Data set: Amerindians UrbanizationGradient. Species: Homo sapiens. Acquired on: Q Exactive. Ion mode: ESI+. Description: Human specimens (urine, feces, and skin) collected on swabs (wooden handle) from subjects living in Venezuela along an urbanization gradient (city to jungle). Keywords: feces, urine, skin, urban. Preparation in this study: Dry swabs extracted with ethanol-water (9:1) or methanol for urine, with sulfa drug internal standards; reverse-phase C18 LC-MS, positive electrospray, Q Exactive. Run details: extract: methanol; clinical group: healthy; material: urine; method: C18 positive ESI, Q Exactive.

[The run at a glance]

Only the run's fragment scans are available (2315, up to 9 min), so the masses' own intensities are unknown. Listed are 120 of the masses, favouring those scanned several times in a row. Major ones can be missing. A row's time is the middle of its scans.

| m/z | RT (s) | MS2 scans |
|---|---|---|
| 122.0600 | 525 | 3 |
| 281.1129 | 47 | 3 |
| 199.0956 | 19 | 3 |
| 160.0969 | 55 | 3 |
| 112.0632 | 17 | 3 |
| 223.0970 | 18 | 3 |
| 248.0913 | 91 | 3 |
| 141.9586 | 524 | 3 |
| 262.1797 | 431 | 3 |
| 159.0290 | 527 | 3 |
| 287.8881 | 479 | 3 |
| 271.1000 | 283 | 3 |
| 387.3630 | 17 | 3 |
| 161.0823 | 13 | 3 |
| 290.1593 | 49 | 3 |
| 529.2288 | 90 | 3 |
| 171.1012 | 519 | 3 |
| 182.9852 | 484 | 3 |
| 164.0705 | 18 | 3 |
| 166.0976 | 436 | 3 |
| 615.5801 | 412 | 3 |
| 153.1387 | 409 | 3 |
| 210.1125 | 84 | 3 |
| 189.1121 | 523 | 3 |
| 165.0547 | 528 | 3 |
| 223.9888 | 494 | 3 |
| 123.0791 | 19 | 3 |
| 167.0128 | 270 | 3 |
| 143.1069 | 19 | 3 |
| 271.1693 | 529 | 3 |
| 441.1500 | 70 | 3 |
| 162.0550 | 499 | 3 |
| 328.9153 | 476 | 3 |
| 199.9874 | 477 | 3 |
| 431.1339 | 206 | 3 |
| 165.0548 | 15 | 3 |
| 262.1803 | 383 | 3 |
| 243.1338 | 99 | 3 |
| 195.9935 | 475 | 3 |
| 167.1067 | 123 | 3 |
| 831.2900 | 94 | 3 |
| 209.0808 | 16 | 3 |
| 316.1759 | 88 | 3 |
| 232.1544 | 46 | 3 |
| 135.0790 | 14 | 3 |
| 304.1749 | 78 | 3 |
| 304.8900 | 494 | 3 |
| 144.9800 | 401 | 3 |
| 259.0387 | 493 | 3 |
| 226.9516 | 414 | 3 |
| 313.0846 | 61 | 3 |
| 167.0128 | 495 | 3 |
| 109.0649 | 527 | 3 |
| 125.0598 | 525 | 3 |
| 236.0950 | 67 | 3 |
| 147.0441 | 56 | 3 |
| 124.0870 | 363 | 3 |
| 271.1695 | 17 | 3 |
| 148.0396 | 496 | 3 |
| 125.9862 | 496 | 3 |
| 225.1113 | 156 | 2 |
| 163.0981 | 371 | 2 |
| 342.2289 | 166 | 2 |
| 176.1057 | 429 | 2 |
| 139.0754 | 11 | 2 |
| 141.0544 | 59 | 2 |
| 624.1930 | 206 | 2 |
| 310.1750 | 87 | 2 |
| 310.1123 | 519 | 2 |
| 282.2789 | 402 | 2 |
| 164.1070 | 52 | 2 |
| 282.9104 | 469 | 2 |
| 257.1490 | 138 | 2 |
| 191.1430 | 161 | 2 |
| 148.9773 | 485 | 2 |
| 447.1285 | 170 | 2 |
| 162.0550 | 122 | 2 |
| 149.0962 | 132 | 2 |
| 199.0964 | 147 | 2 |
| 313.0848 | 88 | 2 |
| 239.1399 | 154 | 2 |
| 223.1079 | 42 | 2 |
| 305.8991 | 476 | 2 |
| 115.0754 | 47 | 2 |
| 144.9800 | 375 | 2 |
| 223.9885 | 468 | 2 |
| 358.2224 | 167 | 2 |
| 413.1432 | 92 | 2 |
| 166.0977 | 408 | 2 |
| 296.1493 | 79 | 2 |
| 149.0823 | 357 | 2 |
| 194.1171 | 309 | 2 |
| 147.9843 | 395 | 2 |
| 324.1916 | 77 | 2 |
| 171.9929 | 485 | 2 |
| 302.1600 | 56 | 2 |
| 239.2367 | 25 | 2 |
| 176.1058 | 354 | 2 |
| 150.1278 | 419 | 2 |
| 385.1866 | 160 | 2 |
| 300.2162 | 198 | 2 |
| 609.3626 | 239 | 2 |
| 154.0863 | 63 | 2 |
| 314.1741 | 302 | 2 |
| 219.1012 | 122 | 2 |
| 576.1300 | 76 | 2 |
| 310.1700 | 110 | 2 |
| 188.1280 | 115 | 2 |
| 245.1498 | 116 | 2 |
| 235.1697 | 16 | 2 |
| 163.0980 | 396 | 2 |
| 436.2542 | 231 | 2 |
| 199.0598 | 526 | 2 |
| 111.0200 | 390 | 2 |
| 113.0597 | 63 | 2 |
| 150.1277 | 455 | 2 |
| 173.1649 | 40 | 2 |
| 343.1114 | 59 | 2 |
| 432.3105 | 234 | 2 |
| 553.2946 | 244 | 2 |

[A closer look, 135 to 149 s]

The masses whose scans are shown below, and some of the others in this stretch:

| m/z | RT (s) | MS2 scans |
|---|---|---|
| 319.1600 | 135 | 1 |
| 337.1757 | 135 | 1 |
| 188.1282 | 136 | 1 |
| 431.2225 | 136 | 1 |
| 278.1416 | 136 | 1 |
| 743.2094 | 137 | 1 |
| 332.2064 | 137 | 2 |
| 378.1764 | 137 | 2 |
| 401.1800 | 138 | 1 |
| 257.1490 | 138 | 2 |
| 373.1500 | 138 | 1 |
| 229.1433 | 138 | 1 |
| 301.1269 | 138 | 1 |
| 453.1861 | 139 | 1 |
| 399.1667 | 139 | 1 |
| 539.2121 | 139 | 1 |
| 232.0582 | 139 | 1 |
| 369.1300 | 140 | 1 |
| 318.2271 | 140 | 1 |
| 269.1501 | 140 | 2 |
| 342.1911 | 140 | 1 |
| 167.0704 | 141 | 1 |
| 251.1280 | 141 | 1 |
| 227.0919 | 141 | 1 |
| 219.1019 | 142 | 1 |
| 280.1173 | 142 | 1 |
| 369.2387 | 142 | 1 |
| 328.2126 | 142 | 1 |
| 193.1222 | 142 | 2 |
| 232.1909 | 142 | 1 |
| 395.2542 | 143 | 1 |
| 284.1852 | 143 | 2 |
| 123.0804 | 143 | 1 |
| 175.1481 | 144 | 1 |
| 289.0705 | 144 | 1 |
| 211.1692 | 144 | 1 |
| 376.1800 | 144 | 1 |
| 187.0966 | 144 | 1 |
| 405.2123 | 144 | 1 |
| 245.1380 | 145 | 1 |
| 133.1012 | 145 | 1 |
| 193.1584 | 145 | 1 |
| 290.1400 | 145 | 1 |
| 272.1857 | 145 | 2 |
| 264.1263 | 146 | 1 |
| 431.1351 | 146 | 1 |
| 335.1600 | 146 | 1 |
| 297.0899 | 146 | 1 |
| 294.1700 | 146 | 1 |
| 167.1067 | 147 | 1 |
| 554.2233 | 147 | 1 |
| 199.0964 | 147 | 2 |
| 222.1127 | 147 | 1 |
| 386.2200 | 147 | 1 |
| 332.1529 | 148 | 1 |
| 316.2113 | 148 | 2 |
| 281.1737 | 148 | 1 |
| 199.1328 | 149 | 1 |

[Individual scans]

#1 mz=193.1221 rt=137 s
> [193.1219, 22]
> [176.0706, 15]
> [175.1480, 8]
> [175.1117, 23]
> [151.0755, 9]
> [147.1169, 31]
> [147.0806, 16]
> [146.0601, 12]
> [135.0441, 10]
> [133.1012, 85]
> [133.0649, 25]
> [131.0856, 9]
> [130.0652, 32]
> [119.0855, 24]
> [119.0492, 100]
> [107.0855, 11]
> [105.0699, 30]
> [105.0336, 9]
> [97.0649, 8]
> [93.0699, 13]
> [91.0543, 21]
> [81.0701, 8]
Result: Likely Jasmonic acid, CCC=CCC1C(=O)CCC1CC(=O)O or a close isomer (C12H18O3, [M+H-H2O]+). Confidence 0.78.
Ranked candidates for C12H18O3 [M+H-H2O]+:
  44% Jasmonic acid, CCC=CCC1C(=O)CCC1CC(=O)O
  56% not listed
Peak formulas, by exact mass:
  m/z 81.0701 C6H9+
  m/z 91.0543 C7H7+
  m/z 93.0699 C7H9+
  m/z 97.0649 C6H9O+ (C6H8O lost)
  m/z 105.0336 C7H5O+ (C5H12O lost)
  m/z 105.0699 C8H9+ (C4H8O2 lost)
  m/z 107.0855 C8H11+ (C4H6O2 lost)
  m/z 119.0492 C8H7O+ (C4H10O lost)
  m/z 119.0855 C9H11+ (C3H6O2 lost)
  m/z 131.0856 C10H11+ (C2H6O2 lost)
  m/z 133.0649 C9H9O+ (C3H8O lost)
  m/z 133.1012 C10H13+ (C2H4O2 lost)
  m/z 135.0441 C8H7O2+ (C4H10 lost)
  m/z 147.0806 C10H11O+ (C2H6O lost)
  m/z 147.1169 C11H15+ (CH2O2 lost)
  m/z 151.0755 C9H11O2+ (C3H6 lost)
  m/z 175.1117 C12H15O+ (H2O lost)
  m/z 193.1219 precursor

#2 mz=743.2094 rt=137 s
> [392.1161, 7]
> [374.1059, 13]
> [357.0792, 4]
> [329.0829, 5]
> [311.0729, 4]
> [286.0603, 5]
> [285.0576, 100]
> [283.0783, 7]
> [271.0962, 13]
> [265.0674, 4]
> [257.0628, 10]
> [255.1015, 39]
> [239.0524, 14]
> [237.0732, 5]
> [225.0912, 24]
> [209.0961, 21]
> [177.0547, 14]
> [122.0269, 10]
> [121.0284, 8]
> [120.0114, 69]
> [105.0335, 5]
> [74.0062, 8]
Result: Ranked ion formulas (unconfirmed): C28H44N2O17PS+, score 0.87; C39H39N2O9S2+, score 0.13. If C28H44N2O17PS+: assigned ions: 392.1161 C19H22NO6S+, 374.1059 C19H20NO5S+, 239.0524 C15H11OS+, 237.0732 C16H13S+, 177.0547 C10H9O3+, 122.0269 C3H8NO2S+, 121.0284 C7H5O2+, 120.0114 C3H6NO2S+, 105.0335 C7H5O+, 74.0062 C2H4NS+. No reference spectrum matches.

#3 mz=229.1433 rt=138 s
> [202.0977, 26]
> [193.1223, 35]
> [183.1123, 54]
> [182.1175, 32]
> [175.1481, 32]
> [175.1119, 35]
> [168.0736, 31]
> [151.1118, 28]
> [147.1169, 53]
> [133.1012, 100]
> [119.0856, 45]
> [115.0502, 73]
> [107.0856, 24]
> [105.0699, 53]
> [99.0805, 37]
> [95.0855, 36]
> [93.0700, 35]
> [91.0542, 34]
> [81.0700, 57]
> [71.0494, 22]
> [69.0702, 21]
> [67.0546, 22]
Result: Neutral losses: 2 H2O to 193.1223, 3 H2O to 175.1119. Small ions: 151.1118 C10H15O+, 107.0856 C8H11+, 99.0805 C6H11O+, 95.0855 C7H11+, 93.0700 C7H9+, 81.0700 C6H9+, 71.0494 C4H7O+, 69.0702 C5H9+, 67.0546 C5H7+. Formula: undetermined. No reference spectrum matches.

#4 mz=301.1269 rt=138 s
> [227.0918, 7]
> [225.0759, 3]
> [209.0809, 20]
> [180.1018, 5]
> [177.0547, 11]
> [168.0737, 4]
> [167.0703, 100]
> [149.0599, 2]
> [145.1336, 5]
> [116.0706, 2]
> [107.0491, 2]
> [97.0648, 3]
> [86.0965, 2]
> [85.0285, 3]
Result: Ion formula probably C14H21O7+. Confidence 0.73.
Ranked candidates for C14H20O7 [M+H]+:
  11% COc1cc(CCC(=O)OCC(O)CO)cc(OC)c1O (in silico)
  89% not listed
Peak formulas, by exact mass:
  m/z 167.0703 C9H11O3+
  m/z 209.0809 C11H13O4+ (C3H8O3 lost)
  m/z 227.0918 C11H15O5+ (C3H6O2 lost)

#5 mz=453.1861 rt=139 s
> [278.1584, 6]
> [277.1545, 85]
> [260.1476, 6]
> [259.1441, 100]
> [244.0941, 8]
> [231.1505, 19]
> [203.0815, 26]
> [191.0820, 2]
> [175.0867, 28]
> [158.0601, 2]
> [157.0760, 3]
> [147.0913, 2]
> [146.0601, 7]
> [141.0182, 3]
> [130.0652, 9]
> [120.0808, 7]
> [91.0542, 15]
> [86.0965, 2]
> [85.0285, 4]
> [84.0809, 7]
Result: Ion formula probably C21H29N2O9+. Confidence 0.54.
Peak formulas, by exact mass:
  m/z 84.0809 C5H10N+
  m/z 91.0542 C7H7+
  m/z 120.0808 C8H10N+
  m/z 130.0652 C9H8N+
  m/z 146.0601 C9H8NO+
  m/z 175.0867 C10H11N2O+
  m/z 203.0815 C11H11N2O2+
  m/z 259.1441 C15H19N2O2+
  m/z 277.1545 C15H21N2O3+

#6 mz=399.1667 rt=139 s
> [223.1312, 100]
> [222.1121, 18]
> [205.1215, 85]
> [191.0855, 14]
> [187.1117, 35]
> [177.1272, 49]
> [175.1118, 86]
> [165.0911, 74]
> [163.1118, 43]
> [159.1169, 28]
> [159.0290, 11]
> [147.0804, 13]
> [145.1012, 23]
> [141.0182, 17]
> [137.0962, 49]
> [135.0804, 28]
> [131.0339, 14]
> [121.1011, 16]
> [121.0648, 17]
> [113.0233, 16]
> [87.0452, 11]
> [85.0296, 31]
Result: Ion formula probably C19H27O9+. Confidence 0.52.
Peak formulas, by exact mass:
  m/z 113.0233 C5H5O3+
  m/z 121.0648 C8H9O+
  m/z 121.1011 C9H13+
  m/z 131.0339 C5H7O4+
  m/z 135.0804 C9H11O+
  m/z 137.0962 C9H13O+
  m/z 141.0182 C6H5O4+
  m/z 145.1012 C11H13+
  m/z 147.0804 C10H11O+
  m/z 159.0290 C6H7O5+
  m/z 159.1169 C12H15+
  m/z 163.1118 C11H15O+
  m/z 165.0911 C10H13O2+
  m/z 175.1118 C12H15O+
  m/z 177.1272 C12H17O+
  m/z 187.1117 C13H15O+
  m/z 191.0855 C15H11+
  m/z 205.1215 C13H17O2+

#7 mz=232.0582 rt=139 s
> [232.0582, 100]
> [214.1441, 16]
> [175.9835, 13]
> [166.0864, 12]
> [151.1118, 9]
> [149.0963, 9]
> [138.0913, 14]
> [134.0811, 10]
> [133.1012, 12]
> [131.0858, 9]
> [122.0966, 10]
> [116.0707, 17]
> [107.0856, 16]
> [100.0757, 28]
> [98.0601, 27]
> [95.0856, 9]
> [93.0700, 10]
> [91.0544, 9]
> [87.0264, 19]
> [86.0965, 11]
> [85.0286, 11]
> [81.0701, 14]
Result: Ion formula probably C10H11NNaO4+.

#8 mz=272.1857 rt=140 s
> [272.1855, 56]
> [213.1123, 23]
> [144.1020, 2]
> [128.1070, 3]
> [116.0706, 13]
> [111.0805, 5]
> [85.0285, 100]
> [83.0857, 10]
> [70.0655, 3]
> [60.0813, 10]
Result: Lipid: CAR 7:1 (C14H25NO4, [M+H]+). The chain is known only by its carbons and double bonds.
Peak formulas, by exact mass:
  m/z 60.0813 C3H10N+
  m/z 83.0857 C6H11+
  m/z 85.0285 C4H5O2+
  m/z 111.0805 C7H11O+
  m/z 116.0706 C5H10NO2+
  m/z 213.1123 C11H17O4+ (C3H9N lost)
  m/z 272.1855 precursor

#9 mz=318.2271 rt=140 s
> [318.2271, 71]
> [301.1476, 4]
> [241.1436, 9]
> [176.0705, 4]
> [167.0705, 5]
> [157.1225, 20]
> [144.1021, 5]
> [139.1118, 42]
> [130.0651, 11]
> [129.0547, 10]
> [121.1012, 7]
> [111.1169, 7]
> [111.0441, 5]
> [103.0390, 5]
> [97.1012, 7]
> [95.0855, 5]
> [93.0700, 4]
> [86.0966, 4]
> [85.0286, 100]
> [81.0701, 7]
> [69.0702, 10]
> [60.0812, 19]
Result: Lipid: CAR 9:0;O (C16H31NO5, [M+H]+).
Peak formulas, by exact mass:
  m/z 60.0812 C3H10N+
  m/z 69.0702 C5H9+
  m/z 81.0701 C6H9+
  m/z 85.0286 C4H5O2+
  m/z 86.0966 C5H12N+
  m/z 93.0700 C7H9+
  m/z 95.0855 C7H11+
  m/z 97.1012 C7H13+
  m/z 103.0390 C4H7O3+
  m/z 111.0441 C6H7O2+
  m/z 111.1169 C8H15+
  m/z 121.1012 C9H13+
  m/z 129.0547 C6H9O3+
  m/z 130.0651 C9H8N+
  m/z 139.1118 C9H15O+
  m/z 144.1021 C7H14NO2+
  m/z 157.1225 C9H17O2+
  m/z 167.0705 C9H11O3+
  m/z 241.1436 C13H21O4+
  m/z 318.2271 precursor

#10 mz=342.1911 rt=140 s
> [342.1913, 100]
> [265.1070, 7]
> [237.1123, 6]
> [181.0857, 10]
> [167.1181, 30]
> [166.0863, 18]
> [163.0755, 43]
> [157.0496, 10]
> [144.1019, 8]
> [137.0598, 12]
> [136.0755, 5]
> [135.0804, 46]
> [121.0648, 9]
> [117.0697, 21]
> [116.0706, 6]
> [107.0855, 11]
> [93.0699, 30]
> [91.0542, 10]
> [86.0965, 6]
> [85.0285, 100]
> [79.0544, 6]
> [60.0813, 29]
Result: acylcarnitine; CAR 10:3;O2; C17H27NO6; [M+H]+.
Peak formulas, by exact mass:
  m/z 60.0813 C3H10N+
  m/z 79.0544 C6H7+
  m/z 85.0285 C4H5O2+
  m/z 86.0965 C5H12N+
  m/z 91.0542 C7H7+
  m/z 93.0699 C7H9+
  m/z 107.0855 C8H11+
  m/z 116.0706 C5H10NO2+
  m/z 117.0697 C9H9+
  m/z 121.0648 C8H9O+
  m/z 135.0804 C9H11O+
  m/z 136.0755 C8H10NO+
  m/z 137.0598 C8H9O2+
  m/z 144.1019 C7H14NO2+
  m/z 157.0496 C7H9O4+
  m/z 163.0755 C10H11O2+
  m/z 166.0863 C9H12NO2+
  m/z 181.0857 C10H13O3+
  m/z 237.1123 C13H17O4+
  m/z 265.1070 C14H17O5+
  m/z 342.1913 precursor

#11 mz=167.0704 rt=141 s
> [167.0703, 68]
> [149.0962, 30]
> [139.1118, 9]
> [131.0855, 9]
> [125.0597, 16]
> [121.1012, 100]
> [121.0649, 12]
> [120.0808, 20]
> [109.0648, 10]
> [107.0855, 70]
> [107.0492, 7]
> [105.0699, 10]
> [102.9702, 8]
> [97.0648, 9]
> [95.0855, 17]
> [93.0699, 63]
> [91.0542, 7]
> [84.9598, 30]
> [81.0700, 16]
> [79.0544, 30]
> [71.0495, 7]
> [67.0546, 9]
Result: Neutral losses: C2H2O to 125.0597, CH2O2 to 121.0649, C2H2O3 to 93.0699, C3H2O3 to 81.0700. Small ions: 125.0597 C7H9O2+, 121.0649 C8H9O+, 109.0648 C7H9O+, 107.0855 C8H11+, 107.0492 C7H7O+, 105.0699 C8H9+, 97.0648 C6H9O+, 95.0855 C7H11+, 93.0699 C7H9+, 91.0542 C7H7+, 81.0700 C6H9+, 79.0544 C6H7+, 71.0495 C4H7O+, 67.0546 C5H7+. Formula: undetermined. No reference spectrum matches.

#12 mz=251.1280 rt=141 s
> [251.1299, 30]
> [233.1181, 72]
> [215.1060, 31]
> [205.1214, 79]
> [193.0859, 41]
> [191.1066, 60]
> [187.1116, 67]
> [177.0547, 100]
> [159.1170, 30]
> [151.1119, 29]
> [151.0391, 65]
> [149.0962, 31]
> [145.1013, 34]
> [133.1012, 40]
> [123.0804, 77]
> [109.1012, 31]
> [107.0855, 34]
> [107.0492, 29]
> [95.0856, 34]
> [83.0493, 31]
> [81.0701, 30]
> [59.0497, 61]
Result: Ion C14H19O4+, likely [M+H]+ of C14H18O4; structure open. Confidence 0.77.
Peak formulas, by exact mass:
  m/z 59.0497 C3H7O+
  m/z 81.0701 C6H9+
  m/z 83.0493 C5H7O+
  m/z 95.0856 C7H11+
  m/z 107.0492 C7H7O+
  m/z 107.0855 C8H11+
  m/z 109.1012 C8H13+
  m/z 123.0804 C8H11O+
  m/z 133.1012 C10H13+
  m/z 145.1013 C11H13+
  m/z 149.0962 C10H13O+
  m/z 151.0391 C8H7O3+
  m/z 151.1119 C10H15O+
  m/z 159.1170 C12H15+ (C2H4O4 lost)
  m/z 177.0547 C10H9O3+ (C4H10O lost)
  m/z 187.1116 C13H15O+ (CH2O2 + H2O lost)
  m/z 191.1066 C12H15O2+ (C2H4O2 lost)
  m/z 193.0859 C11H13O3+ (C3H6O lost)
  m/z 205.1214 C13H17O2+ (CH2O2 lost)
  m/z 215.1060 C14H15O2+ (2 H2O lost)
  m/z 233.1181 C14H17O3+ (H2O lost)
  m/z 251.1299 precursor

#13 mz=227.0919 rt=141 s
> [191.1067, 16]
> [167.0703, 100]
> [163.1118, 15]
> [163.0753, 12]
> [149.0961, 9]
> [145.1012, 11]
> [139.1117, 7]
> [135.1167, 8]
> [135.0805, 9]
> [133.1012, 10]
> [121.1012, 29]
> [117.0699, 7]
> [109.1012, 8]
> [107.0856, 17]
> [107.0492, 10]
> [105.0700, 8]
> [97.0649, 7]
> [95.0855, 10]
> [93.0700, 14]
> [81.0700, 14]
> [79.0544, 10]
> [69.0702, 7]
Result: The ion is C11H15O5+. Confidence 0.91.
Peak formulas, by exact mass:
  m/z 69.0702 C5H9+
  m/z 79.0544 C6H7+
  m/z 81.0700 C6H9+
  m/z 93.0700 C7H9+
  m/z 95.0855 C7H11+
  m/z 97.0649 C6H9O+
  m/z 105.0700 C8H9+
  m/z 107.0492 C7H7O+
  m/z 107.0856 C8H11+
  m/z 109.1012 C8H13+
  m/z 117.0699 C9H9+
  m/z 121.1012 C9H13+
  m/z 135.0805 C9H11O+ (C2H4O4 lost)
  m/z 139.1117 C9H15O+ (C2O4 lost)
  m/z 149.0961 C10H13O+ (CH2O4 lost)
  m/z 163.0753 C10H11O2+ (CH2O2 + H2O lost)
  m/z 167.0703 C9H11O3+ (C2H4O2 lost)

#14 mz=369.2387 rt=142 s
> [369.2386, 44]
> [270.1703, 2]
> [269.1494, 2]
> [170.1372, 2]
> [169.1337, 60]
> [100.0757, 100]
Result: Ion formula probably C19H33N2O5+. Confidence 0.90.
Peak formulas, by exact mass:
  m/z 100.0757 C5H10NO+
  m/z 169.1337 C9H17N2O+
  m/z 369.2386 precursor

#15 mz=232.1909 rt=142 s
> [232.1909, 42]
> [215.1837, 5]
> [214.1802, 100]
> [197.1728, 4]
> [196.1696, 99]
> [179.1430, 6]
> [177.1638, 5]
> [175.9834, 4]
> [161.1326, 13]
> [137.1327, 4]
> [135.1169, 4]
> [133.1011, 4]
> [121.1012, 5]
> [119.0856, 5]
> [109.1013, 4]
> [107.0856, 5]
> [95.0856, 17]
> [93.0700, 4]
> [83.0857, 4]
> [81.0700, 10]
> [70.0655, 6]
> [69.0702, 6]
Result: Ion C12H26NO3+, likely [M+H]+ of C12H25NO3; structure open. Confidence 0.82.
Peak formulas, by exact mass:
  m/z 69.0702 C5H9+
  m/z 70.0655 C4H8N+
  m/z 81.0700 C6H9+
  m/z 83.0857 C6H11+
  m/z 95.0856 C7H11+
  m/z 107.0856 C8H11+
  m/z 119.0856 C9H11+
  m/z 121.1012 C9H13+
  m/z 133.1011 C10H13+
  m/z 135.1169 C10H15+
  m/z 161.1326 C12H17+
  m/z 179.1430 C12H19O+ (2 H2O + NH3 lost)
  m/z 196.1696 C12H22NO+ (2 H2O lost)
  m/z 214.1802 C12H24NO2+ (H2O lost)
  m/z 232.1909 precursor

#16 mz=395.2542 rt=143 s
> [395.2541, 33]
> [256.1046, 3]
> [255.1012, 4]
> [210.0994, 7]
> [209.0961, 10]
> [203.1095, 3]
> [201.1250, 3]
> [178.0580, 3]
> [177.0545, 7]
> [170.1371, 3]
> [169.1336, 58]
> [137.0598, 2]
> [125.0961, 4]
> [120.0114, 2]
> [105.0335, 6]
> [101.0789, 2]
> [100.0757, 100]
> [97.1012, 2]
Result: Ranked ion formulas (unconfirmed): C21H35N2O5+, score 0.83. If C21H35N2O5+: peaks explained: 209.0961 C15H13O+, 177.0545 C10H9O3+, 169.1336 C9H17N2O+, 125.0961 C8H13O+, 105.0335 C7H5O+, 100.0757 C5H10NO+. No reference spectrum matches.

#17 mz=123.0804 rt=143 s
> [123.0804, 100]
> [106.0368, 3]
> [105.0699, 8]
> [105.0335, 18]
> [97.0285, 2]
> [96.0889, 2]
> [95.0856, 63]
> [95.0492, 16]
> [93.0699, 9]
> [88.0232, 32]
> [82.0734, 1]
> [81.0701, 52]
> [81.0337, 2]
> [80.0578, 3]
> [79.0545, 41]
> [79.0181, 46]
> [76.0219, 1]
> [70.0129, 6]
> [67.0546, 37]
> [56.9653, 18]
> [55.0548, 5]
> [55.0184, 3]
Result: Ion C8H11O+, likely [M+H]+ of C8H10O; structure open. Confidence 0.85.
Peak formulas, by exact mass:
  m/z 55.0184 C3H3O+ (C5H8 lost)
  m/z 55.0548 C4H7+ (C4H4O lost)
  m/z 67.0546 C5H7+ (C3H4O lost)
  m/z 79.0181 C5H3O+ (C3H8 lost)
  m/z 79.0545 C6H7+ (C2H4O lost)
  m/z 81.0701 C6H9+ (C2H2O lost)
  m/z 93.0699 C7H9+ (CH2O lost)
  m/z 95.0492 C6H7O+ (C2H4 lost)
  m/z 95.0856 C7H11+ (CO lost)
  m/z 105.0699 C8H9+ (H2O lost)
  m/z 123.0804 precursor

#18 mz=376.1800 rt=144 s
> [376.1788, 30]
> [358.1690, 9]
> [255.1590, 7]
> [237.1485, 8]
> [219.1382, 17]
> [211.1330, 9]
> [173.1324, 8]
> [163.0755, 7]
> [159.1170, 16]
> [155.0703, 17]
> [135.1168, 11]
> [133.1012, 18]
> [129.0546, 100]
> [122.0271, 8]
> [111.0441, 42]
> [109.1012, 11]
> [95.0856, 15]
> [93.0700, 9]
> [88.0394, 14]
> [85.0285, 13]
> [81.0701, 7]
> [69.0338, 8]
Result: Ion formula probably C17H30NO6S+. Confidence 0.71.
Peak formulas, by exact mass:
  m/z 69.0338 C4H5O+
  m/z 81.0701 C6H9+
  m/z 85.0285 C4H5O2+
  m/z 88.0394 C3H6NO2+
  m/z 93.0700 C7H9+
  m/z 95.0856 C7H11+
  m/z 109.1012 C8H13+
  m/z 111.0441 C6H7O2+
  m/z 122.0271 C3H8NO2S+
  m/z 129.0546 C6H9O3+
  m/z 133.1012 C10H13+
  m/z 135.1168 C10H15+
  m/z 155.0703 C8H11O3+
  m/z 159.1170 C12H15+
  m/z 163.0755 C10H11O2+
  m/z 173.1324 C13H17+
  m/z 211.1330 C12H19O3+
  m/z 219.1382 C14H19O2+
  m/z 237.1485 C14H21O3+
  m/z 255.1590 C14H23O4+
  m/z 358.1690 C17H28NO5S+ (H2O lost)
  m/z 376.1788 precursor

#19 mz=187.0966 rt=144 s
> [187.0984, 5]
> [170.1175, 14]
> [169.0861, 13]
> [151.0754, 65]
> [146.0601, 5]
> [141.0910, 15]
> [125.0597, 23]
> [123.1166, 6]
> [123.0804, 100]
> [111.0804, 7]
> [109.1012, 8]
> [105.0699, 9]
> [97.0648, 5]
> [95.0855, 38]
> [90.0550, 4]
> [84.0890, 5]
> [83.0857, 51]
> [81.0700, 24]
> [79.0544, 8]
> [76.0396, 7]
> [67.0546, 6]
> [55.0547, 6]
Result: Ion C9H15O4+, likely [M+H]+ of C9H14O4; structure open. Confidence 0.87.
Peak formulas, by exact mass:
  m/z 55.0547 C4H7+
  m/z 67.0546 C5H7+
  m/z 79.0544 C6H7+
  m/z 81.0700 C6H9+
  m/z 83.0857 C6H11+
  m/z 95.0855 C7H11+ (C2H4O4 lost)
  m/z 97.0648 C6H9O+ (C3H6O3 lost)
  m/z 105.0699 C8H9+
  m/z 109.1012 C8H13+ (CH2O4 lost)
  m/z 111.0804 C7H11O+ (C2H4O3 lost)
  m/z 123.0804 C8H11O+ (CH2O2 + H2O lost)
  m/z 125.0597 C7H9O2+ (C2H6O2 lost)
  m/z 141.0910 C8H13O2+ (CH2O2 lost)
  m/z 151.0754 C9H11O2+ (2 H2O lost)
  m/z 169.0861 C9H13O3+ (H2O lost)
  m/z 187.0984 precursor

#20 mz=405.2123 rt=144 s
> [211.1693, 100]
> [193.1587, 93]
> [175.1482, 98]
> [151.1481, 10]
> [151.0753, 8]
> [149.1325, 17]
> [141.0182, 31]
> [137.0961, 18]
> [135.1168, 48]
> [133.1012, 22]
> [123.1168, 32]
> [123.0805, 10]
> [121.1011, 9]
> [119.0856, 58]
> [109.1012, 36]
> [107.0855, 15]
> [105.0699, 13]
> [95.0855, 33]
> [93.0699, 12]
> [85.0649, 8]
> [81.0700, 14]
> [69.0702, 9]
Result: Ion C19H33O9+, likely [M+H]+ of C19H32O9; structure open. This ion alone may not settle the call. Confidence 0.74.
Peak formulas, by exact mass:
  m/z 69.0702 C5H9+
  m/z 81.0700 C6H9+
  m/z 85.0649 C5H9O+
  m/z 93.0699 C7H9+
  m/z 95.0855 C7H11+
  m/z 105.0699 C8H9+
  m/z 107.0855 C8H11+
  m/z 109.1012 C8H13+
  m/z 119.0856 C9H11+
  m/z 121.1011 C9H13+
  m/z 123.0805 C8H11O+
  m/z 123.1168 C9H15+
  m/z 133.1012 C10H13+
  m/z 135.1168 C10H15+
  m/z 137.0961 C9H13O+
  m/z 141.0182 C6H5O4+
  m/z 149.1325 C11H17+
  m/z 151.0753 C9H11O2+
  m/z 151.1481 C11H19+
  m/z 175.1482 C13H19+
  m/z 193.1587 C13H21O+
  m/z 211.1693 C13H23O2+

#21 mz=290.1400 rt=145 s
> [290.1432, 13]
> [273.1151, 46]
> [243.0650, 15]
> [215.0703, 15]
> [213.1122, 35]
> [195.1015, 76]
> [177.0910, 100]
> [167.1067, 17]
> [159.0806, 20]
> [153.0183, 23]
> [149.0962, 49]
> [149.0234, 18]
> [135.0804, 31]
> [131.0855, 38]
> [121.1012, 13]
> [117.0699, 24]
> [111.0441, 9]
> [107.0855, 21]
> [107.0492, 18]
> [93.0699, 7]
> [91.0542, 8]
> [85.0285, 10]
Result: Small ions: 149.0962 C10H13O+, 135.0804 C9H11O+, 131.0855 C10H11+, 121.1012 C9H13+, 117.0699 C9H9+, 111.0441 C6H7O2+, 107.0855 C8H11+, 107.0492 C7H7O+, 93.0699 C7H9+, 91.0542 C7H7+, 85.0285 C4H5O2+. Formula: undetermined. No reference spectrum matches.

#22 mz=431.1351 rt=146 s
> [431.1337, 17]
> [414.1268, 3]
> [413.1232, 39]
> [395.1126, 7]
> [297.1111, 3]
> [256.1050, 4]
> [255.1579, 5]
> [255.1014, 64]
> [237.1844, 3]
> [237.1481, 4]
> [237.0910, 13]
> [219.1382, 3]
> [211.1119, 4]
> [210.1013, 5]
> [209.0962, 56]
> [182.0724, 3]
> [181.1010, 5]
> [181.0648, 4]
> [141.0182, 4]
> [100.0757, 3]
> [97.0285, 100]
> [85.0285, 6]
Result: Small ions: 97.0285 C5H5O2+, 85.0285 C4H5O2+. Formula: undetermined. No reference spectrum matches.

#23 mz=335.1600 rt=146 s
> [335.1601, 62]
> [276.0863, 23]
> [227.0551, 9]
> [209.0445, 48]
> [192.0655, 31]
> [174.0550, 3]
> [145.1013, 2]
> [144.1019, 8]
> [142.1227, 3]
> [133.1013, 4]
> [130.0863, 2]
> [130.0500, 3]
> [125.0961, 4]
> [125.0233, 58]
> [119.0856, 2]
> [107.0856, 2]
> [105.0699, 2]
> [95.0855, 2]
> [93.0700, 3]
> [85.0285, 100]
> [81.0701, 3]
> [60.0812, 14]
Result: Ion C17H23N2O5+, likely [M+H]+ of C17H22N2O5; structure open. Confidence 0.75.
Peak formulas, by exact mass:
  m/z 60.0812 C3H10N+
  m/z 85.0285 C4H5O2+
  m/z 125.0233 C6H5O3+
  m/z 125.0961 C8H13O+
  m/z 144.1019 C7H14NO2+
  m/z 192.0655 C10H10NO3+
  m/z 209.0445 C10H9O5+
  m/z 276.0863 C14H14NO5+ (C3H9N lost)
  m/z 335.1601 precursor

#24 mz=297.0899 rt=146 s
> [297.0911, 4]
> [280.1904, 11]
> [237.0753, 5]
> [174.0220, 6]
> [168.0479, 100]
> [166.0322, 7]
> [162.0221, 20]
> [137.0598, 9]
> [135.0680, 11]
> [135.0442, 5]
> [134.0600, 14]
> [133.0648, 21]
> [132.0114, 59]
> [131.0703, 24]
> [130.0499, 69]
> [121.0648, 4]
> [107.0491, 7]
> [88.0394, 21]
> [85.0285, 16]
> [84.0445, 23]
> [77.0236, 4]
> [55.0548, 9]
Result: Neutral losses: C5H7NO3 to 168.0479. Ranked ion formulas (unconfirmed): C13H17N2O4S+, score 0.65. Top candidate: [M+H]+ of C13H16N2O4S. If C13H17N2O4S+: fragment formulas: 174.0220 C6H8NO3S+, 168.0479 C8H10NOS+, 166.0322 C8H8NOS+, 162.0221 C5H8NO3S+, 137.0598 C8H9O2+, 135.0442 C8H7O2+, 134.0600 C8H8NO+, 133.0648 C9H9O+, 132.0114 C4H6NO2S+, 131.0703 C6H11O3+, 130.0499 C5H8NO3+, 121.0648 C8H9O+, 107.0491 C7H7O+, 88.0394 C3H6NO2+, 85.0285 C4H5O2+, 84.0445 C4H6NO+, 77.0236 C2H5O3+, 55.0548 C4H7+. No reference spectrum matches.

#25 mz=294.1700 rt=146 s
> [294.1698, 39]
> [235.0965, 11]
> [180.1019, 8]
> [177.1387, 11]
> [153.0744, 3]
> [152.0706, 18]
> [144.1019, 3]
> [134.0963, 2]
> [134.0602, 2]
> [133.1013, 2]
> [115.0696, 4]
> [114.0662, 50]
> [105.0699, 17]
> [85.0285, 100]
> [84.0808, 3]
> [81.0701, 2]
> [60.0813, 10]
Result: Ion formula probably C16H24NO4+. This ion alone may not settle the call. Confidence 0.82.
Peak formulas, by exact mass:
  m/z 60.0813 C3H10N+
  m/z 85.0285 C4H5O2+
  m/z 105.0699 C8H9+
  m/z 152.0706 C8H10NO2+
  m/z 180.1019 C10H14NO2+
  m/z 235.0965 C13H15O4+ (C3H9N lost)
  m/z 294.1698 precursor

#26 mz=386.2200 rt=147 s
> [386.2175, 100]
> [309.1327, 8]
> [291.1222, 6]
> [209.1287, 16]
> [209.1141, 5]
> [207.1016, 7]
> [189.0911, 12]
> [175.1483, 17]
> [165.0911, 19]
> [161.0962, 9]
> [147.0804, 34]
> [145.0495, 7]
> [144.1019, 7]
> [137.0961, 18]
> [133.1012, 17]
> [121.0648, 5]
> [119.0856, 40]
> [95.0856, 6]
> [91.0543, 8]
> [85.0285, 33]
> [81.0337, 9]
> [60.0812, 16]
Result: Small ions: 144.1019 C7H14NO2+, 137.0961 C9H13O+, 133.1012 C10H13+, 121.0648 C8H9O+, 119.0856 C9H11+, 95.0856 C7H11+, 91.0543 C7H7+, 85.0285 C4H5O2+, 81.0337 C5H5O+, 60.0812 C3H10N+. Often a marker: 91.0543 (benzyl or tropylium), 85.0285 (the acylcarnitine marker); isomers are possible. Ranked ion formulas (unconfirmed): C18H33N3O4P+, score 0.11. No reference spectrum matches.

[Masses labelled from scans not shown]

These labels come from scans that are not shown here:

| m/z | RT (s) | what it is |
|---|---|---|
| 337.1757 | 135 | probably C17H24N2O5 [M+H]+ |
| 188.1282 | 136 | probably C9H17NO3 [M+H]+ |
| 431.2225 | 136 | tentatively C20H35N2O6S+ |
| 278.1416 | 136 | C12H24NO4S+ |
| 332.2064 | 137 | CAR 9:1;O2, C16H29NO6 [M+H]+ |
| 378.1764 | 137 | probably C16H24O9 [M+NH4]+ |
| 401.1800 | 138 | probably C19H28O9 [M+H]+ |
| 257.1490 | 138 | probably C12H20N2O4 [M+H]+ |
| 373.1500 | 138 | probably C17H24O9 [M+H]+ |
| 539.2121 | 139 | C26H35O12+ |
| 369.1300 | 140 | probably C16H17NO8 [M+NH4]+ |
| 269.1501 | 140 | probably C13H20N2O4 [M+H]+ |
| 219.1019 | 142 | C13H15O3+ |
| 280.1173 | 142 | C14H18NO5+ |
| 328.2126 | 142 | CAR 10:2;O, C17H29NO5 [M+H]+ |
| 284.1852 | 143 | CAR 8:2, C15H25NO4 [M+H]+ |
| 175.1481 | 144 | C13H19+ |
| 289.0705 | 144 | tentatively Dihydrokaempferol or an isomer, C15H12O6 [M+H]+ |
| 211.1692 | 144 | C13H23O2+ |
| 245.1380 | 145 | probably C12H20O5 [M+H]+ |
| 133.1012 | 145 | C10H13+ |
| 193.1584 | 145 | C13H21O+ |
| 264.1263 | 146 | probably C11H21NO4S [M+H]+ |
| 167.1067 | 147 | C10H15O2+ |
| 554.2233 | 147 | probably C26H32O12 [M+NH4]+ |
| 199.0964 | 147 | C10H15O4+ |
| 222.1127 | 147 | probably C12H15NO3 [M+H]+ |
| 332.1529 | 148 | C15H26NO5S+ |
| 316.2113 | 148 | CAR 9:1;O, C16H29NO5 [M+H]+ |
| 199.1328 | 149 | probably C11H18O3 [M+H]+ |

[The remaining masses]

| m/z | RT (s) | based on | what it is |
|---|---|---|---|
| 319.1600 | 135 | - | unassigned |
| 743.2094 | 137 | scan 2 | unassigned |
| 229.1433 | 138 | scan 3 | unassigned |
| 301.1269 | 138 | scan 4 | tentatively C14H21O7+ |
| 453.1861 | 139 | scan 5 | tentatively C21H29N2O9+ |
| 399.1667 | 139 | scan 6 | tentatively C19H27O9+ |
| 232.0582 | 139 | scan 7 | tentatively C10H11NNaO4+ |
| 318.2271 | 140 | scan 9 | CAR 9:0;O, C16H31NO5 [M+H]+ |
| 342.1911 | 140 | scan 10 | CAR 10:3;O2, C17H27NO6 [M+H]+ |
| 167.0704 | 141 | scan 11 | unassigned |
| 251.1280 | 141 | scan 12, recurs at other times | probably C14H18O4 [M+H]+ (perhaps background, or a peak's tail) |
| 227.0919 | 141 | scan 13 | C11H15O5+ |
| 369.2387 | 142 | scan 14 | tentatively C19H33N2O5+ |
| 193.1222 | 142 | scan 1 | likely Jasmonic acid or an isomer, C12H18O3 [M+H-H2O]+ |
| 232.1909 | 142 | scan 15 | probably C12H25NO3 [M+H]+ |
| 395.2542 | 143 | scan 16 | unassigned |
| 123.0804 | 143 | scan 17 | probably C8H10O [M+H]+ |
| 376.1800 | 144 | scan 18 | tentatively C17H30NO6S+ |
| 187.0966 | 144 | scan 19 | probably C9H14O4 [M+H]+ |
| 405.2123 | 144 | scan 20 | probably C19H32O9 [M+H]+ |
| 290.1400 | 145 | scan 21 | unassigned |
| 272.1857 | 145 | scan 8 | CAR 7:1, C14H25NO4 [M+H]+ |
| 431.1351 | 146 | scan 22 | unassigned |
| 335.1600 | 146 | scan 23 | probably C17H22N2O5 [M+H]+ |
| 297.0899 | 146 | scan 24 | unassigned |
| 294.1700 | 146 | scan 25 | tentatively C16H24NO4+ |
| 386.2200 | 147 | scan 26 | unassigned |
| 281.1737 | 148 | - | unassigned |